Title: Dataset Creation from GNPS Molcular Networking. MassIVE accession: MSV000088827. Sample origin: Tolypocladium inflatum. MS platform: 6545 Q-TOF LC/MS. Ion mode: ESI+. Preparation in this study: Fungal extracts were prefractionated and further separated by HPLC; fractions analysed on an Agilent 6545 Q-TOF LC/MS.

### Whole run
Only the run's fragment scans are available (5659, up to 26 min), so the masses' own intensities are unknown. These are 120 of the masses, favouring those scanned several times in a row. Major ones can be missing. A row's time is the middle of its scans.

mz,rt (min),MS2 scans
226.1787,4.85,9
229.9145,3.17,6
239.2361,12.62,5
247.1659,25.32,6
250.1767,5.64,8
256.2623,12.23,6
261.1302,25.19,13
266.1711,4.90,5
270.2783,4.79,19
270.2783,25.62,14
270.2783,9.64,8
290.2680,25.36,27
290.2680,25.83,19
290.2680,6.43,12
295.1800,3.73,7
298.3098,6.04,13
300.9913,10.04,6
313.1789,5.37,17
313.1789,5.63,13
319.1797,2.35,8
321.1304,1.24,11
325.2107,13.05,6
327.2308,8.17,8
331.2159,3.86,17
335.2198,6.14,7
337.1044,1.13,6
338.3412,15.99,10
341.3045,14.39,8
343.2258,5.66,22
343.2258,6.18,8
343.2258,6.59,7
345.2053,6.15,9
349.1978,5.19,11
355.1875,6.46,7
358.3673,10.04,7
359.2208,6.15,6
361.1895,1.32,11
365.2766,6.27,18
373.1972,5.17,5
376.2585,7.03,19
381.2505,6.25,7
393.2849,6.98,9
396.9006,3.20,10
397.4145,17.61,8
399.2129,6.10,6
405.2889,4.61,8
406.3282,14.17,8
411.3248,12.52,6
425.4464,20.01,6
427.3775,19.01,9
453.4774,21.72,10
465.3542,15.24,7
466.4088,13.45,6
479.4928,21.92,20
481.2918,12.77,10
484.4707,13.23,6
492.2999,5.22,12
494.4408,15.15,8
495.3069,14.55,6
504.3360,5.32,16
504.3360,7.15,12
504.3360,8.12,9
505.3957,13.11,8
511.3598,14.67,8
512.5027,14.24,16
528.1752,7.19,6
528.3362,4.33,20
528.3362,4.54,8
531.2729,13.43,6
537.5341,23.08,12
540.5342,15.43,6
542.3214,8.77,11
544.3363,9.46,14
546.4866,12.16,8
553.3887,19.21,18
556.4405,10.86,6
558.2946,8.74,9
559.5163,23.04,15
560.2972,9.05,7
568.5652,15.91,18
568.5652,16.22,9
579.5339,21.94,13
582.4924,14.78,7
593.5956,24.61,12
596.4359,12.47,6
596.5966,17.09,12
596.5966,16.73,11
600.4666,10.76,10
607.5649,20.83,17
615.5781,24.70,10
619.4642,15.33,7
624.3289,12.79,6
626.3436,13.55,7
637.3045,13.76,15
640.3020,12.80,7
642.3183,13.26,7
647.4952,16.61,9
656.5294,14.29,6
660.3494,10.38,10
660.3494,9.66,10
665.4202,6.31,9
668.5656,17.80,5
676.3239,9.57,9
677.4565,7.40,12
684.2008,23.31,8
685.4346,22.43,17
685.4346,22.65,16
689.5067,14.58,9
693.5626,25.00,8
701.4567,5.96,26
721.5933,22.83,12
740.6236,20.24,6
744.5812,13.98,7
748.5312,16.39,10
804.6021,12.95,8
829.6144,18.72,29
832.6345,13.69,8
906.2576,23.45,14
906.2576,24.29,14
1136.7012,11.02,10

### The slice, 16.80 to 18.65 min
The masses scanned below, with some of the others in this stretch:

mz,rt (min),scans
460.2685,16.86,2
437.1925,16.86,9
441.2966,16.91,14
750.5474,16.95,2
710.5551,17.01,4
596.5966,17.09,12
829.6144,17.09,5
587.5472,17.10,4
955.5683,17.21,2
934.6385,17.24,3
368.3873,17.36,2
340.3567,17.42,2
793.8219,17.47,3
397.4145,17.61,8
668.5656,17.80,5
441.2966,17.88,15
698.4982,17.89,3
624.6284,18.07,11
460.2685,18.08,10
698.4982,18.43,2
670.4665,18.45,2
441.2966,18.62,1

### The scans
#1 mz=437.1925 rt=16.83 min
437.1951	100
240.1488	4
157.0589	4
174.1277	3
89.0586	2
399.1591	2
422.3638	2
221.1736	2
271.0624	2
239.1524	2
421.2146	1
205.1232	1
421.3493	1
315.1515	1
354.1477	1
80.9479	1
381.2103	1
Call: Best ion formula, uncertain: C24H30NaO6+. A better scan would help confirm this.

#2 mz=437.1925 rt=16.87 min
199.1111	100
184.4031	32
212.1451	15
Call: Best ion formula, uncertain: C24H30NaO6+. A better scan would help confirm this. Confidence 0.70.
Annotated peaks: m/z 199.1111 C14H15O+

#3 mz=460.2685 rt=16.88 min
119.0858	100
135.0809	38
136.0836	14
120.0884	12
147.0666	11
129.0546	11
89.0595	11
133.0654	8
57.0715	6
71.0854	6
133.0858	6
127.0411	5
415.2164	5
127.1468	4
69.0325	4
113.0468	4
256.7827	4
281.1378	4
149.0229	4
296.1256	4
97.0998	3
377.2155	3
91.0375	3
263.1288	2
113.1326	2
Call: Best ion formula, uncertain: C26H38NO6+. A better scan would help confirm this. Confidence 0.70.
Annotated peaks: m/z 71.0854 C5H11+ | m/z 119.0858 C9H11+ | m/z 129.0546 C6H9O3+ | m/z 133.0654 C9H9O+ | m/z 135.0809 C9H11O+

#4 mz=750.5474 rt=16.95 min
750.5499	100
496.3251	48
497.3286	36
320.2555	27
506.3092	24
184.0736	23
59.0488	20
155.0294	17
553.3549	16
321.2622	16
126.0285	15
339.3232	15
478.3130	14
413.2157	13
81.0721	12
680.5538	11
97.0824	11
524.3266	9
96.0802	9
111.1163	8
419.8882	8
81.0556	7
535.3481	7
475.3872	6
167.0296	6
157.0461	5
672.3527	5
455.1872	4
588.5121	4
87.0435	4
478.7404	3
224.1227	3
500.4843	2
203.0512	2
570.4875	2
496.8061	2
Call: Low-mass fragments fit 111.1163 C8H15+, 96.0802 C6H10N+, 59.0488 C3H7O+.

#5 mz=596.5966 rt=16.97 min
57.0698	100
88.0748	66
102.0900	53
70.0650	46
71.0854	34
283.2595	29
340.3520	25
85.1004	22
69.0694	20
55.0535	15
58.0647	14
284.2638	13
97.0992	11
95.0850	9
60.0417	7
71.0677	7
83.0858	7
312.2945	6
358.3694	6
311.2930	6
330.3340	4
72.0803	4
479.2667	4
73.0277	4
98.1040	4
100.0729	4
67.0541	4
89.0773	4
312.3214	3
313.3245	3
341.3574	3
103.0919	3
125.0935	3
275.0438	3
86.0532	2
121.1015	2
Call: Best ion formula, uncertain: C38H78NO3+. A better scan would help confirm this. Confidence 0.74.
Annotated peaks: m/z 55.0535 C4H7+ | m/z 57.0698 C4H9+ | m/z 58.0647 C3H8N+ | m/z 69.0694 C5H9+ | m/z 70.0650 C4H8N+ | m/z 71.0854 C5H11+ | m/z 72.0803 C4H10N+ | m/z 73.0277 C3H5O2+ | m/z 83.0858 C6H11+ | m/z 85.1004 C6H13+ | m/z 95.0850 C7H11+ | m/z 358.3694 C22H48NO2+
Structure candidates for C38H77NO3 [M+H]+, most likely first: pentatriacontan-18-yl N-(2-hydroxyethyl)carbamate, CCCCCCCCCCCCCCCCCC(CCCCCCCCCCCCCCCCC)OC(=O)NCCO: 0.07 | 2-[2-hydroxyethyl(octadecyl)amino]ethyl hexadecanoate, CCCCCCCCCCCCCCCCCCN(CCO)CCOC(=O)CCCCCCCCCCCCCCC: 0.03 | something else: 0.90

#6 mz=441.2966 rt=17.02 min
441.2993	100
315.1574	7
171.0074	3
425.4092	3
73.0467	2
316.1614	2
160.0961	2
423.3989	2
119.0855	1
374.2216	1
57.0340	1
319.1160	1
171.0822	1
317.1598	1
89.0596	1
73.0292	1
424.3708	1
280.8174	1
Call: C26H42NaO4+; most likely C26H42O4 as [M+Na]+. No structure assigned.

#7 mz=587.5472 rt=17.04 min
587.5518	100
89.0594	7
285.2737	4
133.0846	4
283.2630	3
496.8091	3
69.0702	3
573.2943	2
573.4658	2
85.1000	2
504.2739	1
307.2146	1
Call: Low-mass fragments fit 89.0594 C4H9O2+, 69.0702 C5H9+.

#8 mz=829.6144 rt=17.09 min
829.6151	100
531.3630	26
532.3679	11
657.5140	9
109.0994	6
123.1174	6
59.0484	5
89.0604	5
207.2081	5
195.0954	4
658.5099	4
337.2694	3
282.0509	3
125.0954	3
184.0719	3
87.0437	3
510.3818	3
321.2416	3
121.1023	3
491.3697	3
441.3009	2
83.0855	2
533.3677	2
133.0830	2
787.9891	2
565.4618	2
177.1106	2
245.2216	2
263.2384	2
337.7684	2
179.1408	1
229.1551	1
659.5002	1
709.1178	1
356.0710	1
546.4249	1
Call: Reads as siloxane background ion. A better scan would help confirm this. Confidence 0.93.

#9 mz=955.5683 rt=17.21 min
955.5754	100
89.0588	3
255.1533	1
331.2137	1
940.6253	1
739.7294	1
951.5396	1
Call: Best ion formula, uncertain: C56H84KO10+. Another ion of the same compound would help confirm this.

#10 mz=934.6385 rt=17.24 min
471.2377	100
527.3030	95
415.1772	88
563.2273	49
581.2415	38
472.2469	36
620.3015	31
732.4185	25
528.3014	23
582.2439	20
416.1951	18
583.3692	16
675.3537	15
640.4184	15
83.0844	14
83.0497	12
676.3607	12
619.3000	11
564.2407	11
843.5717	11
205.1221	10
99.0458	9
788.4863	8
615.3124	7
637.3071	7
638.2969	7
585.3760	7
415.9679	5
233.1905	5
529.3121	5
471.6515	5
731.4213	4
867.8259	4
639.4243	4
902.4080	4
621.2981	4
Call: Best ion formula, uncertain: C56H88NO10+. A better scan would help confirm this. Confidence 0.78.
Annotated peaks: m/z 83.0497 C5H7O+ | m/z 205.1221 C13H17O2+ | m/z 233.1905 C16H25O+ | m/z 415.1772 C23H27O7+ | m/z 471.2377 C27H35O7+ | m/z 581.2415 C32H37O10+ | m/z 620.3015 C36H44O9+• | m/z 638.2969 C35H44NO10+ | m/z 639.4243 C39H59O7+ | m/z 640.4184 C35H60O10+• | m/z 676.3607 C40H52O9+•

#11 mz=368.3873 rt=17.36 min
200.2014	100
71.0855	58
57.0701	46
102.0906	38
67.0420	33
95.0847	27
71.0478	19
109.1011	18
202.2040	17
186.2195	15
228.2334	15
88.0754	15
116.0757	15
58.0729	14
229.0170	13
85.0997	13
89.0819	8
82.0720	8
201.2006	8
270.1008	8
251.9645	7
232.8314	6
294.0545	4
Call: Likely N-dodecyldodecanamide, CCCCCCCCCCCCNC(=O)CCCCCCCCCCC or a close isomer (C24H49NO, [M+H]+). Confidence 0.72.
Annotated peaks: m/z 57.0701 C4H9+ | m/z 71.0855 C5H11+ | m/z 88.0754 C4H10NO+ | m/z 102.0906 C5H12NO+ | m/z 109.1011 C8H13+ | m/z 200.2014 C12H26NO+ | m/z 228.2334 C14H30NO+

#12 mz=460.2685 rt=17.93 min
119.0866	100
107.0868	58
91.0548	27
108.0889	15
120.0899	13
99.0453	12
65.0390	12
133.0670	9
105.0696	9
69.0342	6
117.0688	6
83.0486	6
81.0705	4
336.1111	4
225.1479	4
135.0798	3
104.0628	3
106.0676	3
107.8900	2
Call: Composition C26H38NO6+; not identified further. A better scan would help confirm this. Confidence 0.94.
Annotated peaks: m/z 65.0390 C5H5+ | m/z 69.0342 C4H5O+ | m/z 83.0486 C5H7O+ | m/z 91.0548 C7H7+ | m/z 105.0696 C8H9+ | m/z 119.0866 C9H11+

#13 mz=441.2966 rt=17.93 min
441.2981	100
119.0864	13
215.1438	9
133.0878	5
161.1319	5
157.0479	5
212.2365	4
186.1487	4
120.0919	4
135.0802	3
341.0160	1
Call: Best ion formula, uncertain: C26H42NaO4+. Confidence 0.70. Likely class: Benzene and substituted derivatives. A better scan would help confirm this.
Annotated peaks: m/z 119.0864 C9H11+ | m/z 135.0802 C9H11O+ | m/z 157.0479 C5H10NaO4+ | m/z 161.1319 C12H17+ | m/z 215.1438 C15H19O+ | m/z 441.2981 C26H42NaO4+ precursor
Structure candidates for C26H42O4 [M+Na]+, most likely first: Diisononyl phthalate, CC(C)CCCCCCOC(=O)c1ccccc1C(=O)OCCCCCCC(C)C: 0.28 | something else: 0.72

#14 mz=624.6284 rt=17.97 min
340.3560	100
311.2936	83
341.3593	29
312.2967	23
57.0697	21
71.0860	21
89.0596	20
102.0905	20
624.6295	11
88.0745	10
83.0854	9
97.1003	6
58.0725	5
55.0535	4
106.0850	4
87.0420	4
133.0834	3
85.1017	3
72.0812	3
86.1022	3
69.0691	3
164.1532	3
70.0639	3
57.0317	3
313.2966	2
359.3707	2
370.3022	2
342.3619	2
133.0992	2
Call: Best ion formula, uncertain: C40H82NO3+. A better scan would help confirm this. Confidence 0.86.
Annotated peaks: m/z 55.0535 C4H7+ | m/z 57.0697 C4H9+ | m/z 71.0860 C5H11+ | m/z 83.0854 C6H11+ | m/z 97.1003 C7H13+ | m/z 102.0905 C5H12NO+ | m/z 311.2936 C20H39O2+ | m/z 624.6295 C40H82NO3+ precursor
Structure candidates for C40H81NO3 [M+H]+, most likely first: 2-[2-hydroxyethyl(octadecyl)amino]ethyl octadecanoate, CCCCCCCCCCCCCCCCCCN(CCO)CCOC(=O)CCCCCCCCCCCCCCCCC: 0.18 | N-(1,3-dihydroxyoctadecyl)docosanamide, CCCCCCCCCCCCCCCCCCCCCC(=O)NC(O)CC(O)CCCCCCCCCCCCCCC: 0.03 | something else: 0.79

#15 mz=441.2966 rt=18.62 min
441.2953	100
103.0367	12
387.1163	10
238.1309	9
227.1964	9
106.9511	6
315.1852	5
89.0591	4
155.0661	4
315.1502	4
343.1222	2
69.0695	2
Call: Low-mass fragments fit 89.0591 C4H9O2+, 69.0695 C5H9+.

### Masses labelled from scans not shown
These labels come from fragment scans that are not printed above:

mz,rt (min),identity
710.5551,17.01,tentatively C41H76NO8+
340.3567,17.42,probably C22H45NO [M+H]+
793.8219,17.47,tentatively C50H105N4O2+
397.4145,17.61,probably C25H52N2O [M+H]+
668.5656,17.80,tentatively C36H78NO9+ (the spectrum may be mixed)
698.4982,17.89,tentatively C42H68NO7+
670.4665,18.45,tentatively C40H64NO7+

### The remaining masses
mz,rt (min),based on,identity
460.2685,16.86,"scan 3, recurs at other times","tentatively C26H38NO6+ (perhaps background, or a peak's tail)"
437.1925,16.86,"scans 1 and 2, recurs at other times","tentatively C24H30NaO6+ (perhaps background, or a peak's tail)"
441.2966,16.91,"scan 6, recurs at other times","probably C26H42O4 [M+Na]+ (perhaps background, or a peak's tail)"
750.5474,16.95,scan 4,unknown
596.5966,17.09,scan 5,tentatively C38H78NO3+
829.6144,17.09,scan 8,probably a siloxane background ion
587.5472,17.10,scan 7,unknown
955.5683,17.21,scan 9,tentatively C56H84KO10+
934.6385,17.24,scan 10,tentatively C56H88NO10+
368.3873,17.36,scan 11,"likely N-dodecyldodecanamide or an isomer, C24H49NO [M+H]+, usually a lab contaminant"
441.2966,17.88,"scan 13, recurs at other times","tentatively C26H42NaO4+ (perhaps background, or a peak's tail)"
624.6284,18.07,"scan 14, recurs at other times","tentatively C40H82NO3+ (perhaps background, or a peak's tail)"
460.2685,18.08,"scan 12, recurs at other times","probably C26H38NO6+ (perhaps background, or a peak's tail)"
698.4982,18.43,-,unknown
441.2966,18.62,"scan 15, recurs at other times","unknown (perhaps background, or a peak's tail)"